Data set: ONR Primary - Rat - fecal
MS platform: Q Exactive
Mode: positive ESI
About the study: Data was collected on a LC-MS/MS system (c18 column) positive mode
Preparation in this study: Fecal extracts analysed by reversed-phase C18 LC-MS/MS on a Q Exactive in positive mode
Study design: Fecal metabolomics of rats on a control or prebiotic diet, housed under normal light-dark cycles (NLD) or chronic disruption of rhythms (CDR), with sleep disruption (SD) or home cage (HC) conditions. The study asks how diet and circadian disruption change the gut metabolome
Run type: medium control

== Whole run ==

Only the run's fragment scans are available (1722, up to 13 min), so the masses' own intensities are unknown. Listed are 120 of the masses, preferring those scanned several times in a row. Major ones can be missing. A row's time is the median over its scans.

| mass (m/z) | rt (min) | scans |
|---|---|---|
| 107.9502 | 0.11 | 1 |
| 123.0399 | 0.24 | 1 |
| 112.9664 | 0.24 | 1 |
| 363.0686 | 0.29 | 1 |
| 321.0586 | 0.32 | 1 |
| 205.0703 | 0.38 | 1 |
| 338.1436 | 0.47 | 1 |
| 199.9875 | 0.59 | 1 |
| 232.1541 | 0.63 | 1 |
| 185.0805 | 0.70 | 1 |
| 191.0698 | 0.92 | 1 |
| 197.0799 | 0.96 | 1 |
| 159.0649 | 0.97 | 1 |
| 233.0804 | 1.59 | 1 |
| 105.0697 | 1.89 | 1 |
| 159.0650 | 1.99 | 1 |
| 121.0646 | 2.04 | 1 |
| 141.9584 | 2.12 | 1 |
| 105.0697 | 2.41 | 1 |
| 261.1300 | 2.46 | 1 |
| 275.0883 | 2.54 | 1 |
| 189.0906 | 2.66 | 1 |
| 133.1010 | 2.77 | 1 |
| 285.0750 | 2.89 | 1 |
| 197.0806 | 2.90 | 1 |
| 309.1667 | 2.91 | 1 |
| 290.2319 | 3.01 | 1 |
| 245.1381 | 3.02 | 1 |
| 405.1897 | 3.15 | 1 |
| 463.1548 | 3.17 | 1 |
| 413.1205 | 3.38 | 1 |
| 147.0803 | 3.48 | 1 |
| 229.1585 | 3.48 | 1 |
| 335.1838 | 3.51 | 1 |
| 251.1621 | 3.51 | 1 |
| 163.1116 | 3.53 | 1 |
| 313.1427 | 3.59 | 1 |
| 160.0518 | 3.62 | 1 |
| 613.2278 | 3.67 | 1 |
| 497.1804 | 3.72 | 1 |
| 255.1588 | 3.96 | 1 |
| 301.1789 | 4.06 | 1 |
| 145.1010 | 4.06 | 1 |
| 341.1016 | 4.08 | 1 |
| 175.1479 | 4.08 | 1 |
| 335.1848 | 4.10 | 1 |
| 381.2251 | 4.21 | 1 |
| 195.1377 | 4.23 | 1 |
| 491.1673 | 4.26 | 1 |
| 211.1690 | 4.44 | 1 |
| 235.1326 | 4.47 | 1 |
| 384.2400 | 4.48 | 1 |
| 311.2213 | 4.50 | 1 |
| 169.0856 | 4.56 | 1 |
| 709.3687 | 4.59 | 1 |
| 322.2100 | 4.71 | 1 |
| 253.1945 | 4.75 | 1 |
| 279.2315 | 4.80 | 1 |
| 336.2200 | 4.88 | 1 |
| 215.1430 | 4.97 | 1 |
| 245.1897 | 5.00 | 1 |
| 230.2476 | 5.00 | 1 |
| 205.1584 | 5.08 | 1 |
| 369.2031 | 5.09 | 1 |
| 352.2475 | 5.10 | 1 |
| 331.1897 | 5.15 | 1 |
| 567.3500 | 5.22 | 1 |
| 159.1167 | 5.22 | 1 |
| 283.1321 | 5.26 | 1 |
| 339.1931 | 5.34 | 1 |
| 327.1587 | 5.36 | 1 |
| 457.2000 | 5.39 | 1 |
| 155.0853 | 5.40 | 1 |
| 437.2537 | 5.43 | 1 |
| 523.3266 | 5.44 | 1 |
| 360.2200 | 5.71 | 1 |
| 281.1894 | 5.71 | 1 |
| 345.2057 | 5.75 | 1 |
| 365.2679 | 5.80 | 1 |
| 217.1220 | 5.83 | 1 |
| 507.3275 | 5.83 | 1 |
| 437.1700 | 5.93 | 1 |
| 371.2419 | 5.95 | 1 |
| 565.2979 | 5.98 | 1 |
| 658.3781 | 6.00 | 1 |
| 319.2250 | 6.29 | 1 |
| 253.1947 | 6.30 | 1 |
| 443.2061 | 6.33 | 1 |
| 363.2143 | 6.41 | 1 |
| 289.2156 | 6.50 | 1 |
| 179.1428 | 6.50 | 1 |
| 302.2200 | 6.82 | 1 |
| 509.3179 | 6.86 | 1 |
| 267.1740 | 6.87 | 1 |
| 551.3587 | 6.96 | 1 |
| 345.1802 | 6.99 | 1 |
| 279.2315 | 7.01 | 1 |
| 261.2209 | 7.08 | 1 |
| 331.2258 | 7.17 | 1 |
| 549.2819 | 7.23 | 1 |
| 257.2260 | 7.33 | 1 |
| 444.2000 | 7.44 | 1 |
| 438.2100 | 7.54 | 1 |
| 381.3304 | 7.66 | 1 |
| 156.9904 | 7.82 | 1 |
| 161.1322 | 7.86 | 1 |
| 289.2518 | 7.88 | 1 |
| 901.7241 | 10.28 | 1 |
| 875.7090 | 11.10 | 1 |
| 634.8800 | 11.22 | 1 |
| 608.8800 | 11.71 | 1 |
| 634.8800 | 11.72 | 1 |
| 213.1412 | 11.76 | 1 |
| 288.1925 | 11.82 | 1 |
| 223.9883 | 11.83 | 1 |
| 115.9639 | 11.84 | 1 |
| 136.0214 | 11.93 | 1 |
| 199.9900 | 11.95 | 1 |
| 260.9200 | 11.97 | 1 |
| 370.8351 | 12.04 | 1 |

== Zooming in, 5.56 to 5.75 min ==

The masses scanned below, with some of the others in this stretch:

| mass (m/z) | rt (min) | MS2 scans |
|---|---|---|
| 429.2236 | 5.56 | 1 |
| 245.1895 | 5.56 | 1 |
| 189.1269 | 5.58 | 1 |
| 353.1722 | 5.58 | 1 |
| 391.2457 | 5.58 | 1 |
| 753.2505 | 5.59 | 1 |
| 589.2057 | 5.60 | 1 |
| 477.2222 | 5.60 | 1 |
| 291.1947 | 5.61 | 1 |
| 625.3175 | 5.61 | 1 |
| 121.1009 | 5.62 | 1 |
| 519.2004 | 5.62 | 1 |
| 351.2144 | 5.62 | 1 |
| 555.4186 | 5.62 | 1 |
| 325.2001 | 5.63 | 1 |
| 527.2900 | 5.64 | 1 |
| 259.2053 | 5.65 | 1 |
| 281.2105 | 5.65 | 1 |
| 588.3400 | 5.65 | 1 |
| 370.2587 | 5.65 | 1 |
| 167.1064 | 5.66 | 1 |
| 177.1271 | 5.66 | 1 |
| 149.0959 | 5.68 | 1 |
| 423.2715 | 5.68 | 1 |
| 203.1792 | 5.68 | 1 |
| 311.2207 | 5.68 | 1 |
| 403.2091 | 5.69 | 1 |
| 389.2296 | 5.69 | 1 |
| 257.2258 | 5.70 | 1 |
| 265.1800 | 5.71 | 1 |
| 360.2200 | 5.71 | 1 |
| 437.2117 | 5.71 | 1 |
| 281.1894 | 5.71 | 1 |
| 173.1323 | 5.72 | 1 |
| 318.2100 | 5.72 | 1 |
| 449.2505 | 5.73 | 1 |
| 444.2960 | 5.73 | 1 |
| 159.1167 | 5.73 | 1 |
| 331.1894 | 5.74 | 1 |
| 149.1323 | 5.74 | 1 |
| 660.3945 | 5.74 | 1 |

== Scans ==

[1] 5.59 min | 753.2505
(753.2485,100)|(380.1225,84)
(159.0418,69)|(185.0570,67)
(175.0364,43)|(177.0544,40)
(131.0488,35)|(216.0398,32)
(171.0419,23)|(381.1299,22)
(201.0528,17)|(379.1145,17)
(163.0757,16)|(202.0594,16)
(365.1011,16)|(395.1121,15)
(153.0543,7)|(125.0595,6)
[M+Na]+ of C40H42O13; a weak lead is COc1ccc(C(O)C(COC(=O)C=Cc2ccc(O)c(OC)c2)Oc2ccc(CCCOC(=O)C=Cc3ccc(O)c(OC)c3)cc2OC)cc1O or something close to it. (p = 0.52).
Peak assignments: 125.0595 = C7H9O2+; 131.0488 = C9H7O+; 153.0543 = C8H9O3+; 159.0418 = C8H8NaO2+; 163.0757 = C10H11O2+; 171.0419 = C9H8NaO2+; 175.0364 = C8H8NaO3+; 177.0544 = C10H9O3+; 185.0570 = C10H10NaO2+; 201.0528 = C10H10NaO3+; 202.0594 = C10H11NaO3+•; 216.0398 = C10H9NaO4+•; 365.1011 = C21H17O6+; 379.1145 = C20H20NaO6+; 380.1225 = C20H21NaO6+•; 381.1299 = C20H22NaO6+; 395.1121 = C22H19O7+; 753.2485 = precursor

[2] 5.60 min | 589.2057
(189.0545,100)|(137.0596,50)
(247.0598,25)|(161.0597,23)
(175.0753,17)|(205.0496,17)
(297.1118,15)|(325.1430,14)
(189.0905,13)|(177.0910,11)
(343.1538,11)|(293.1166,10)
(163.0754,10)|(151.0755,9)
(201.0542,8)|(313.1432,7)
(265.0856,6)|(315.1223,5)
Tentative formulas, best first: C33H33O10+ 0.80. The first would be C33H32O10 as [M+H]+. Under C33H33O10+: fragments: 343.1538 C20H23O5+, 325.1430 C20H21O4+, 315.1223 C18H19O5+, 313.1432 C19H21O4+, 297.1118 C18H17O4+, 293.1166 C19H17O3+, 265.0856 C17H13O3+, 247.0598 C13H11O5+, 205.0496 C11H9O4+, 201.0542 C12H9O3+, 189.0905 C12H13O2+, 189.0545 C11H9O3+, 177.0910 C11H13O2+, 175.0753 C11H11O2+, 163.0754 C10H11O2+, 161.0597 C10H9O2+, 151.0755 C9H11O2+, 137.0596 C8H9O2+.

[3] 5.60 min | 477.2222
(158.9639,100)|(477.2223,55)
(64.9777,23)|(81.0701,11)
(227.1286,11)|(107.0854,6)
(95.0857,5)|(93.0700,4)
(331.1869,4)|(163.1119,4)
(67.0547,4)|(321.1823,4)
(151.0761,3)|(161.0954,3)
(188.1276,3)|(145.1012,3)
Low-mass fragments fit 107.0854 C8H11+, 95.0857 C7H11+, 81.0701 C6H9+.

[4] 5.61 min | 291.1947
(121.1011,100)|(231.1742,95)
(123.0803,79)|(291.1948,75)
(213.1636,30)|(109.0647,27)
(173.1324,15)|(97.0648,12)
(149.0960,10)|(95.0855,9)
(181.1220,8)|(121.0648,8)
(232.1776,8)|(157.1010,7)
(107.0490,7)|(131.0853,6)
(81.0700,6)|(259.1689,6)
Likely formula C18H26O3 ([M+H]+, ion C18H27O3+). (p = 0.91).
Peak assignments: 81.0700 = C6H9+; 95.0855 = C7H11+ loss of C11H16O3; 97.0648 = C6H9O+ loss of C12H18O2; 107.0490 = C7H7O+ loss of C11H20O2; 109.0647 = C7H9O+ loss of C11H18O2; 121.0648 = C8H9O+ loss of C10H18O2; 121.1011 = C9H13+ loss of C9H14O3; 123.0803 = C8H11O+ loss of C10H16O2; 131.0853 = C10H11+ loss of C8H16O3; 149.0960 = C10H13O+ loss of C8H14O2; 157.1010 = C12H13+ loss of C6H14O3; 173.1324 = C13H17+ loss of C5H10O3; 181.1220 = C11H17O2+ loss of C7H10O; 213.1636 = C16H21+ loss of C2H6O3; 231.1742 = C16H23O+ loss of C2H4O2; 259.1689 = C17H23O2+ loss of CH4O; 291.1948 = precursor
Ranked candidates for C18H26O3 [M+H]+: 22% COC(=O)C1(C)CCCC2(C)C3CCC(=O)C=C3CCC12; 6% COC(=O)C1(C)CCCC2(C)C3=CC(=O)CCC3CCC12; 5% C=C1CCC2C(C(=O)OC)CCCC2(C)C1C=CC(C)=O; 67% not listed

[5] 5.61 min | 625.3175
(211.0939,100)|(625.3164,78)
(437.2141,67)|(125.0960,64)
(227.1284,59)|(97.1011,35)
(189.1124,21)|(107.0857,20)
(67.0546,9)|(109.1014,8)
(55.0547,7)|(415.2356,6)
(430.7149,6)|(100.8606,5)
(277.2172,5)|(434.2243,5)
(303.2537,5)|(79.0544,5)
Best ion formula, uncertain: C30H50NaO12+.
Peak assignments: 55.0547 = C4H7+; 67.0546 = C5H7+; 79.0544 = C6H7+; 97.1011 = C7H13+; 107.0857 = C8H11+; 109.1014 = C8H13+; 125.0960 = C8H13O+; 189.1124 = C9H17O4+; 211.0939 = C9H16NaO4+; 227.1284 = C12H19O4+; 277.2172 = C18H29O2+; 303.2537 = C17H35O4+; 437.2141 = C21H34NaO8+ loss of C9H16O4; 625.3164 = precursor

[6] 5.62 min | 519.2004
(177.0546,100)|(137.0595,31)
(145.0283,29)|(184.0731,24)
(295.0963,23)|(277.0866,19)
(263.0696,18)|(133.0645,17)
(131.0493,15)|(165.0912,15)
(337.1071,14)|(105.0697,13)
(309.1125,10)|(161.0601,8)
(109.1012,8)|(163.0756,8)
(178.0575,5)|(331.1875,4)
Best ion formula, uncertain: C30H31O8+. (p = 0.60).
Peak assignments: 105.0697 = C8H9+; 109.1012 = C8H13+; 131.0493 = C9H7O+; 133.0645 = C9H9O+; 137.0595 = C8H9O2+; 145.0283 = C9H5O2+; 161.0601 = C10H9O2+; 163.0756 = C10H11O2+; 165.0912 = C10H13O2+; 177.0546 = C10H9O3+; 263.0696 = C17H11O3+; 277.0866 = C18H13O3+; 295.0963 = C18H15O4+; 309.1125 = C19H17O4+; 337.1071 = C20H17O5+ loss of C10H14O3

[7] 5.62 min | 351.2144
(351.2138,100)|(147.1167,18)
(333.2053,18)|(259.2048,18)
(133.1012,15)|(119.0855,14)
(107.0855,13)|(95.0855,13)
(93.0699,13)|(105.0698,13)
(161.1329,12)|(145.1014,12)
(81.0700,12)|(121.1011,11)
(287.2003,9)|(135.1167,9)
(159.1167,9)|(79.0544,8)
Precursor loses H2O to 333.2053. Low-mass fragments fit 161.1329 C12H17+, 159.1167 C12H15+, 147.1167 C11H15+, 145.1014 C11H13+, 135.1167 C10H15+, 133.1012 C10H13+, 121.1011 C9H13+, 119.0855 C9H11+, 107.0855 C8H11+, 105.0698 C8H9+, 95.0855 C7H11+, 93.0699 C7H9+, 81.0700 C6H9+, 79.0544 C6H7+.

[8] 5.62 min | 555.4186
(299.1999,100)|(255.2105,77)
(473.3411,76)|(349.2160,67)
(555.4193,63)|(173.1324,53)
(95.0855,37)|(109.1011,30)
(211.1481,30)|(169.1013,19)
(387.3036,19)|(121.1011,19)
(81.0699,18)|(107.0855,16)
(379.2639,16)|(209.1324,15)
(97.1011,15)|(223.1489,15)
Tentative formulas, best first: C39H55O2+ 0.88. Under C39H55O2+: fragment formulas: 473.3411 C33H45O2+, 387.3036 C29H39+, 379.2639 C26H35O2+, 349.2160 C24H29O2+, 299.1999 C20H27O2+, 255.2105 C19H27+, 223.1489 C17H19+, 211.1481 C16H19+, 209.1324 C16H17+, 173.1324 C13H17+, 169.1013 C13H13+, 121.1011 C9H13+, 109.1011 C8H13+, 107.0855 C8H11+, 97.1011 C7H13+, 95.0855 C7H11+, 81.0699 C6H9+.

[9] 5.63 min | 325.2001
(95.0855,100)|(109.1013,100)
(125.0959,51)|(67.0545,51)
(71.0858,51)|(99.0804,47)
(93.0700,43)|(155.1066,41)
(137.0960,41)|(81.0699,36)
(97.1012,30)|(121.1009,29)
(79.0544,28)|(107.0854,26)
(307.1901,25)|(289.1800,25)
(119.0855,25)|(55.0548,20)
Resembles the [M+H-H2O]+ spectrum of FA 18:3;O2 (m/z 293.2111); the precursor differs by +O2. 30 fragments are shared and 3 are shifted. That gives C18H29O5+. Treat the relationship as a lead only.
Peak assignments: 55.0548 = C4H7+; 67.0545 = C5H7+; 79.0544 = C6H7+; 81.0699 = C6H9+; 93.0700 = C7H9+; 95.0855 = C7H11+; 97.1012 = C7H13+; 107.0854 = C8H11+; 109.1013 = C8H13+; 119.0855 = C9H11+; 121.1009 = C9H13+; 125.0959 = C8H13O+; 137.0960 = C9H13O+ loss of C9H16O4; 155.1066 = C9H15O2+ loss of C9H14O3; 307.1901 = C18H27O4+ loss of H2O

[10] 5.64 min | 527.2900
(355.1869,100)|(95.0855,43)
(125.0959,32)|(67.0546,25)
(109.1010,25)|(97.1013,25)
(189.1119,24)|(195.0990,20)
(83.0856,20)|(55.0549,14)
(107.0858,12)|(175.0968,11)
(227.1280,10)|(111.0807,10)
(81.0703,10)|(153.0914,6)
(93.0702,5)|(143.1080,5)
Low-mass fragments fit 153.0914 C9H13O2+, 125.0959 C8H13O+, 111.0807 C7H11O+, 109.1010 C8H13+, 107.0858 C8H11+, 97.1013 C7H13+, 95.0855 C7H11+, 83.0856 C6H11+, 81.0703 C6H9+, 67.0546 C5H7+.

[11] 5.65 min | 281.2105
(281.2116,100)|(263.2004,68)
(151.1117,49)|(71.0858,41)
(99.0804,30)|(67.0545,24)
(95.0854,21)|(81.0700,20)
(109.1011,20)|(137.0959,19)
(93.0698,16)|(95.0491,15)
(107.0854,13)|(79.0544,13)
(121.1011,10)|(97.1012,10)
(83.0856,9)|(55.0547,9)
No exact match. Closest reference: FA 18:2;O ([M+H]+ 297.2424), shifted by -16.0313 (-CH4). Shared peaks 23, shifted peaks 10. Formula C17H28O3, [M+H]+. The scaffold is a hypothesis.
Peak assignments: 55.0547 = C4H7+; 67.0545 = C5H7+; 71.0858 = C5H11+; 79.0544 = C6H7+; 81.0700 = C6H9+; 83.0856 = C6H11+ loss of C11H18O3; 93.0698 = C7H9+ loss of C10H20O3; 95.0491 = C6H7O+ loss of C11H22O2; 95.0854 = C7H11+ loss of C10H18O3; 97.1012 = C7H13+ loss of C10H16O3; 99.0804 = C6H11O+ loss of C11H18O2; 107.0854 = C8H11+ loss of C9H18O3; 109.1011 = C8H13+ loss of C9H16O3; 121.1011 = C9H13+ loss of C8H16O3; 137.0959 = C9H13O+ loss of C8H16O2; 151.1117 = C10H15O+ loss of C7H14O2; 263.2004 = C17H27O2+ loss of H2O; 281.2116 = precursor

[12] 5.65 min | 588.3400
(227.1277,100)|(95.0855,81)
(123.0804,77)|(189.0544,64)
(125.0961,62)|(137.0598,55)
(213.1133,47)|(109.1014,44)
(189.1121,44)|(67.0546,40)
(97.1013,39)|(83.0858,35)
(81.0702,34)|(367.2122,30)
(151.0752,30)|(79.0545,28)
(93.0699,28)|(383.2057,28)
Low-mass fragments fit 137.0598 C8H9O2+, 125.0961 C8H13O+, 123.0804 C8H11O+, 109.1014 C8H13+, 97.1013 C7H13+, 95.0855 C7H11+, 93.0699 C7H9+, 83.0858 C6H11+, 81.0702 C6H9+, 79.0545 C6H7+, 67.0546 C5H7+.

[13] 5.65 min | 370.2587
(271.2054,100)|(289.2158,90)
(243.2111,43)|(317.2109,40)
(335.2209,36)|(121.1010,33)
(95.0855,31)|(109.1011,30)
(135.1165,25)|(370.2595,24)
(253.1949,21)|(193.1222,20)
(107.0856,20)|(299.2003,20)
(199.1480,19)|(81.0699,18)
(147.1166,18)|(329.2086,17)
Likely formula C20H32O5 ([M+NH4]+, ion C20H36NO5+). (p = 0.97).
Peak assignments: 81.0699 = C6H9+; 95.0855 = C7H11+; 107.0856 = C8H11+; 109.1011 = C8H13+; 121.1010 = C9H13+; 135.1165 = C10H15+; 147.1166 = C11H15+; 193.1222 = C12H17O2+ loss of C8H19NO3; 199.1480 = C15H19+; 243.2111 = C18H27+; 253.1949 = C19H25+; 271.2054 = C19H27O+; 289.2158 = C19H29O2+; 299.2003 = C20H27O2+; 317.2109 = C20H29O3+ loss of 2 H2O + NH3; 335.2209 = C20H31O4+ loss of H2O + NH3; 370.2595 = precursor

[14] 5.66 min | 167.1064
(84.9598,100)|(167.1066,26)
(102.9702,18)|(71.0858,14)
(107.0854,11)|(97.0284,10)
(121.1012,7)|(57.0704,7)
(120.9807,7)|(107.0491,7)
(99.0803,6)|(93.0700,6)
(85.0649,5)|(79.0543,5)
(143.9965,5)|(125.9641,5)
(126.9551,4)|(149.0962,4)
Best ion formula, uncertain: C10H15O2+. Some main peaks are unassigned, so the spectrum may be mixed.

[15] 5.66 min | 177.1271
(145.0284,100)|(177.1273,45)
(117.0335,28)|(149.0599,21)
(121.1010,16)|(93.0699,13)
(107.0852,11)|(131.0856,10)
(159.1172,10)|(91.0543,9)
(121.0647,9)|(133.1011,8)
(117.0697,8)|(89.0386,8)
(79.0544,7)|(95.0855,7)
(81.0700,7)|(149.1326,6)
The ion is C12H17O+.

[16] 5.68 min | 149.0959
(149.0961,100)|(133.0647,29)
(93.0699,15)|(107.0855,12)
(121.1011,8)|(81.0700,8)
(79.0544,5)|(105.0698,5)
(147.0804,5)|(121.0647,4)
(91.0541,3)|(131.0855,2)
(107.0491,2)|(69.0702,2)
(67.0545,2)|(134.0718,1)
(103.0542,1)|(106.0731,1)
The ion is C10H13O+. (p = 1.00).
Peak assignments: 67.0545 = C5H7+ loss of C5H6O; 69.0702 = C5H9+ loss of C5H4O; 79.0544 = C6H7+ loss of C4H6O; 81.0700 = C6H9+ loss of C4H4O; 91.0541 = C7H7+ loss of C3H6O; 93.0699 = C7H9+ loss of C3H4O; 103.0542 = C8H7+ loss of C2H6O; 105.0698 = C8H9+ loss of C2H4O; 107.0491 = C7H7O+ loss of C3H6; 107.0855 = C8H11+ loss of C2H2O; 121.0647 = C8H9O+ loss of C2H4; 121.1011 = C9H13+ loss of CO; 131.0855 = C10H11+ loss of H2O; 133.0647 = C9H9O+ loss of CH4; 149.0961 = precursor

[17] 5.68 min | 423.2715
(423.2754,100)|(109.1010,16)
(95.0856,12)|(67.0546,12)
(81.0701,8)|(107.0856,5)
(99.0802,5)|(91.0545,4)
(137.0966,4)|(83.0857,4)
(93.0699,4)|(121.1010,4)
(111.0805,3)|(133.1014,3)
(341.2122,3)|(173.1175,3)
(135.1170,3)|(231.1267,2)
The ion is C24H39O6+. (p = 0.98). Class: Fatty Acyls.
Peak assignments: 67.0546 = C5H7+; 81.0701 = C6H9+; 83.0857 = C6H11+; 91.0545 = C7H7+; 93.0699 = C7H9+; 95.0856 = C7H11+; 99.0802 = C6H11O+; 107.0856 = C8H11+; 109.1010 = C8H13+; 111.0805 = C7H11O+; 121.1010 = C9H13+; 133.1014 = C10H13+; 135.1170 = C10H15+; 137.0966 = C9H13O+; 173.1175 = C9H17O3+; 341.2122 = C22H29O3+; 423.2754 = precursor

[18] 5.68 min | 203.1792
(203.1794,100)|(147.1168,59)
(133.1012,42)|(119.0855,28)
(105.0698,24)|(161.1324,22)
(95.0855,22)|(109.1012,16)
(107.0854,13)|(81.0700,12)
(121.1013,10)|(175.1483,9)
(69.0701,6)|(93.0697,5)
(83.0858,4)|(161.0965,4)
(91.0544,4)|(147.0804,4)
The ion is C15H23+. (p = 1.00).
Peak assignments: 69.0701 = C5H9+ loss of C10H14; 81.0700 = C6H9+ loss of C9H14; 83.0858 = C6H11+ loss of C9H12; 91.0544 = C7H7+ loss of C8H16; 93.0697 = C7H9+ loss of C8H14; 95.0855 = C7H11+ loss of C8H12; 105.0698 = C8H9+ loss of C7H14; 107.0854 = C8H11+ loss of C7H12; 109.1012 = C8H13+ loss of C7H10; 119.0855 = C9H11+ loss of C6H12; 121.1013 = C9H13+ loss of C6H10; 133.1012 = C10H13+ loss of C5H10; 147.1168 = C11H15+ loss of C4H8; 161.1324 = C12H17+ loss of C3H6; 175.1483 = C13H19+ loss of C2H4; 203.1794 = precursor

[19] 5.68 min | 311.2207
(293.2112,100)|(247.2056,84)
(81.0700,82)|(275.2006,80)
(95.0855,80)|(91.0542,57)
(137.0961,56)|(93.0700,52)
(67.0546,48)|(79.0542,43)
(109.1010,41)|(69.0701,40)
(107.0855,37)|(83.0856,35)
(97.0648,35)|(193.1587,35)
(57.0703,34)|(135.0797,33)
The ion is C18H31O4+. (p = 0.99).
Peak assignments: 57.0703 = C4H9+; 67.0546 = C5H7+; 69.0701 = C5H9+; 79.0542 = C6H7+; 81.0700 = C6H9+; 83.0856 = C6H11+; 91.0542 = C7H7+; 93.0700 = C7H9+; 95.0855 = C7H11+; 97.0648 = C6H9O+; 107.0855 = C8H11+; 109.1010 = C8H13+; 135.0797 = C9H11O+ loss of C9H20O3; 137.0961 = C9H13O+ loss of C9H18O3; 193.1587 = C13H21O+ loss of C5H10O3; 247.2056 = C17H27O+ loss of CH2O2 + H2O; 275.2006 = C18H27O2+ loss of 2 H2O; 293.2112 = C18H29O3+ loss of H2O

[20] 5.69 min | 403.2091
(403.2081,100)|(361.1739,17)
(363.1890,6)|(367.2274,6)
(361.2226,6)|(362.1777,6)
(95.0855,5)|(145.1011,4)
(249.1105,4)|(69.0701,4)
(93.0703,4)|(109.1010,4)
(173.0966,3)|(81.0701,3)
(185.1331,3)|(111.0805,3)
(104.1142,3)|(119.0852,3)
Low-mass fragments fit 145.1011 C11H13+, 119.0852 C9H11+, 111.0805 C7H11O+, 109.1010 C8H13+, 95.0855 C7H11+, 93.0703 C7H9+, 81.0701 C6H9+, 69.0701 C5H9+.

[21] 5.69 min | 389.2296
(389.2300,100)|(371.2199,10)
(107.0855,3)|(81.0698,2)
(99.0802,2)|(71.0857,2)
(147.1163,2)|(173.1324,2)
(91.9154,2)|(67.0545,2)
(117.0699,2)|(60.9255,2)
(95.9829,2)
Tentatively Arbaprostil, CCCCCC(C)(O)C=CC1C(O)CC(=O)C1CC=CCCCC(=O)O (C21H34O5, [M+Na]+). (p = 0.68). Class: Fatty Acyls.
Peak assignments: 67.0545 = C5H7+; 71.0857 = C5H11+; 81.0698 = C6H9+; 99.0802 = C6H11O+; 107.0855 = C8H11+; 117.0699 = C9H9+; 147.1163 = C11H15+; 173.1324 = C13H17+; 371.2199 = C21H32NaO4+ loss of H2O; 389.2300 = precursor
Ranked candidates for C21H34O5 [M+Na]+: 68% Arbaprostil, CCCCCC(C)(O)C=CC1C(O)CC(=O)C1CC=CCCCC(=O)O; 7% CCCCCC(O)C=CC1C(O)CC2OCC(CCCC(=O)O)=CCC21; 6% CCCCCC(O)C=CC1CC2CC(OO2)C1CC=CCCCC(=O)O; 4% CCCCCC(O)C=CC1C(O)CC2OC(=CCCCC(=O)OC)CC21; 15% not listed

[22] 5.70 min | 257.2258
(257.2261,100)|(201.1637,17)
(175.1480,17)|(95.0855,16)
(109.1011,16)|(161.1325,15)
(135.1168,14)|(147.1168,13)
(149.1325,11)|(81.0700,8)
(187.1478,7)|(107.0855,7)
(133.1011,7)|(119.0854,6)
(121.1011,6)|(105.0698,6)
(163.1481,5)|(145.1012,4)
The ion is C19H29+. (p = 1.00). Class: Steroids and steroid derivatives.
Peak assignments: 81.0700 = C6H9+ loss of C13H20; 95.0855 = C7H11+ loss of C12H18; 105.0698 = C8H9+ loss of C11H20; 107.0855 = C8H11+ loss of C11H18; 109.1011 = C8H13+ loss of C11H16; 119.0854 = C9H11+ loss of C10H18; 121.1011 = C9H13+ loss of C10H16; 133.1011 = C10H13+ loss of C9H16; 135.1168 = C10H15+ loss of C9H14; 145.1012 = C11H13+ loss of C8H16; 147.1168 = C11H15+ loss of C8H14; 149.1325 = C11H17+ loss of C8H12; 161.1325 = C12H17+ loss of C7H12; 163.1481 = C12H19+ loss of C7H10; 175.1480 = C13H19+ loss of C6H10; 187.1478 = C14H19+ loss of C5H10; 201.1637 = C15H21+ loss of C4H8; 257.2261 = precursor

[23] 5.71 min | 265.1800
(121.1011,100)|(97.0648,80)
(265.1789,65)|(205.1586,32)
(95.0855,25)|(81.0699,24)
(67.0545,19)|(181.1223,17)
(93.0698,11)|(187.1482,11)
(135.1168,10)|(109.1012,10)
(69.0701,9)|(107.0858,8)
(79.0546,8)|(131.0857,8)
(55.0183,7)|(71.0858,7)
The ion is C16H25O3+. (p = 0.99).
Peak assignments: 55.0183 = C3H3O+; 67.0545 = C5H7+ loss of C11H18O3; 69.0701 = C5H9+ loss of C11H16O3; 71.0858 = C5H11+ loss of C11H14O3; 79.0546 = C6H7+ loss of C10H18O3; 81.0699 = C6H9+ loss of C10H16O3; 93.0698 = C7H9+ loss of C9H16O3; 95.0855 = C7H11+ loss of C9H14O3; 97.0648 = C6H9O+ loss of C10H16O2; 107.0858 = C8H11+ loss of C8H14O3; 109.1012 = C8H13+ loss of C8H12O3; 121.1011 = C9H13+ loss of C7H12O3; 131.0857 = C10H11+ loss of C6H14O3; 135.1168 = C10H15+ loss of C6H10O3; 181.1223 = C11H17O2+ loss of C5H8O; 187.1482 = C14H19+ loss of C2H6O3; 205.1586 = C14H21O+ loss of C2H4O2; 265.1789 = precursor

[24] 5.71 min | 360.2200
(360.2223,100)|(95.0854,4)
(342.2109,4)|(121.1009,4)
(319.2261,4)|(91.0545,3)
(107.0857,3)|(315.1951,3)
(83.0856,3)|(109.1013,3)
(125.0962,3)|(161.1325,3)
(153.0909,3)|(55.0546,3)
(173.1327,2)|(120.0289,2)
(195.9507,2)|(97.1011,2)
Best ion formula, uncertain: C18H34NO4S+. (p = 0.79).
Peak assignments: 55.0546 = C4H7+; 83.0856 = C6H11+; 91.0545 = C7H7+; 95.0854 = C7H11+; 97.1011 = C7H13+; 107.0857 = C8H11+; 109.1013 = C8H13+; 120.0289 = C3H6NO4+; 121.1009 = C9H13+; 125.0962 = C8H13O+; 153.0909 = C9H13O2+; 161.1325 = C12H17+; 173.1327 = C13H17+; 342.2109 = C18H32NO3S+ loss of H2O; 360.2223 = precursor

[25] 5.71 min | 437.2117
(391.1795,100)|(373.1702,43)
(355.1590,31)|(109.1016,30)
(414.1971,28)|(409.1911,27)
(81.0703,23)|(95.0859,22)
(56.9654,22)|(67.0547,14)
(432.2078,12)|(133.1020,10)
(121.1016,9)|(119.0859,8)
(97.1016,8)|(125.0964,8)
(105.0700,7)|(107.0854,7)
Low-mass fragments fit 125.0964 C8H13O+, 121.1016 C9H13+, 119.0859 C9H11+, 109.1016 C8H13+, 107.0854 C8H11+, 105.0700 C8H9+, 97.1016 C7H13+, 95.0859 C7H11+, 81.0703 C6H9+, 67.0547 C5H7+.

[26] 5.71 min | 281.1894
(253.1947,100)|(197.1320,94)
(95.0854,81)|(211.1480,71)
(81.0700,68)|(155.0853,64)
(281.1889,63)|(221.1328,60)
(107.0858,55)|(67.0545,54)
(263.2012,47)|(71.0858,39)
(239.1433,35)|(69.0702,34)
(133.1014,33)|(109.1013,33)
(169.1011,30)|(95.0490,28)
The ion is C20H25O+. (p = 1.00). Class: Prenol lipids.
Peak assignments: 67.0545 = C5H7+; 69.0702 = C5H9+; 71.0858 = C5H11+; 81.0700 = C6H9+; 95.0490 = C6H7O+ loss of C14H18; 95.0854 = C7H11+ loss of C13H14O; 107.0858 = C8H11+ loss of C12H14O; 109.1013 = C8H13+ loss of C12H12O; 133.1014 = C10H13+ loss of C10H12O; 155.0853 = C12H11+ loss of C8H14O; 169.1011 = C13H13+ loss of C7H12O; 197.1320 = C15H17+ loss of C5H8O; 211.1480 = C16H19+ loss of C4H6O; 221.1328 = C17H17+ loss of C3H8O; 239.1433 = C17H19O+ loss of C3H6; 253.1947 = C19H25+ loss of CO; 281.1889 = precursor

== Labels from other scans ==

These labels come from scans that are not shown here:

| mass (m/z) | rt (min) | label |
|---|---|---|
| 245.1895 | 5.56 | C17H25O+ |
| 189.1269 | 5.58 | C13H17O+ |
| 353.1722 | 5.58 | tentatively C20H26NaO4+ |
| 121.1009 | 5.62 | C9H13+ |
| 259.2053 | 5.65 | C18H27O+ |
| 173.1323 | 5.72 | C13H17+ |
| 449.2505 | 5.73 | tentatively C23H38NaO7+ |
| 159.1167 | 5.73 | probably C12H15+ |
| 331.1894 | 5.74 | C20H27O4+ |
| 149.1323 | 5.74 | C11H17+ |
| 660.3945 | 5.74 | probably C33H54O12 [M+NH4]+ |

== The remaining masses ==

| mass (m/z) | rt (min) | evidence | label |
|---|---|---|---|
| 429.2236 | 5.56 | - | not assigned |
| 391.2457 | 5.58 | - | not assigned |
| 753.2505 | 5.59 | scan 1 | tentatively COc1ccc(C(O)C(COC(=O)C=Cc2ccc(O)c(OC)c2)Oc2ccc(CCCOC(=O)C=Cc3ccc(O)c(OC)c3)cc2OC)cc1O or an isomer, C40H42O13 [M+Na]+ |
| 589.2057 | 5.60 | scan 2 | not assigned |
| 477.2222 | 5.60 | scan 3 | not assigned |
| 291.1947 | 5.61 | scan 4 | probably C18H26O3 [M+H]+ |
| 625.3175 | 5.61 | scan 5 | tentatively C30H50NaO12+ |
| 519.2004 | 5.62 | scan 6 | tentatively C30H31O8+ |
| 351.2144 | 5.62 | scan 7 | not assigned |
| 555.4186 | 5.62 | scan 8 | not assigned |
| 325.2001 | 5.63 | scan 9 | C18H29O5+ |
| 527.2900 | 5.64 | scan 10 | not assigned |
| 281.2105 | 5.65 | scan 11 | probably C17H28O3 [M+H]+ |
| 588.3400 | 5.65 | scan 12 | not assigned |
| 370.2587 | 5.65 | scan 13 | probably C20H32O5 [M+NH4]+ |
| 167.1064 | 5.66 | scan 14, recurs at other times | tentatively C10H15O2+ (the spectrum may be mixed) (perhaps background, or a peak's tail) |
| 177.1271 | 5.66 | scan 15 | probably C12H17O+ |
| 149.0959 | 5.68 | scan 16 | C10H13O+ |
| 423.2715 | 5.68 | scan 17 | C24H39O6+ |
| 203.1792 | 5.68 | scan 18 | C15H23+ |
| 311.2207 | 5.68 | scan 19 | C18H31O4+ |
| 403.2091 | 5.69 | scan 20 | not assigned |
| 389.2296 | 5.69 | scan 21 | tentatively Arbaprostil, C21H34O5 [M+Na]+ |
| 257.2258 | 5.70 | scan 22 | C19H29+ |
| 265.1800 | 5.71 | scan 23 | C16H25O3+ |
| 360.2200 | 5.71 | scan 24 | tentatively C18H34NO4S+ |
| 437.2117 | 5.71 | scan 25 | not assigned |
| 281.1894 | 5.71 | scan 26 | C20H25O+ |
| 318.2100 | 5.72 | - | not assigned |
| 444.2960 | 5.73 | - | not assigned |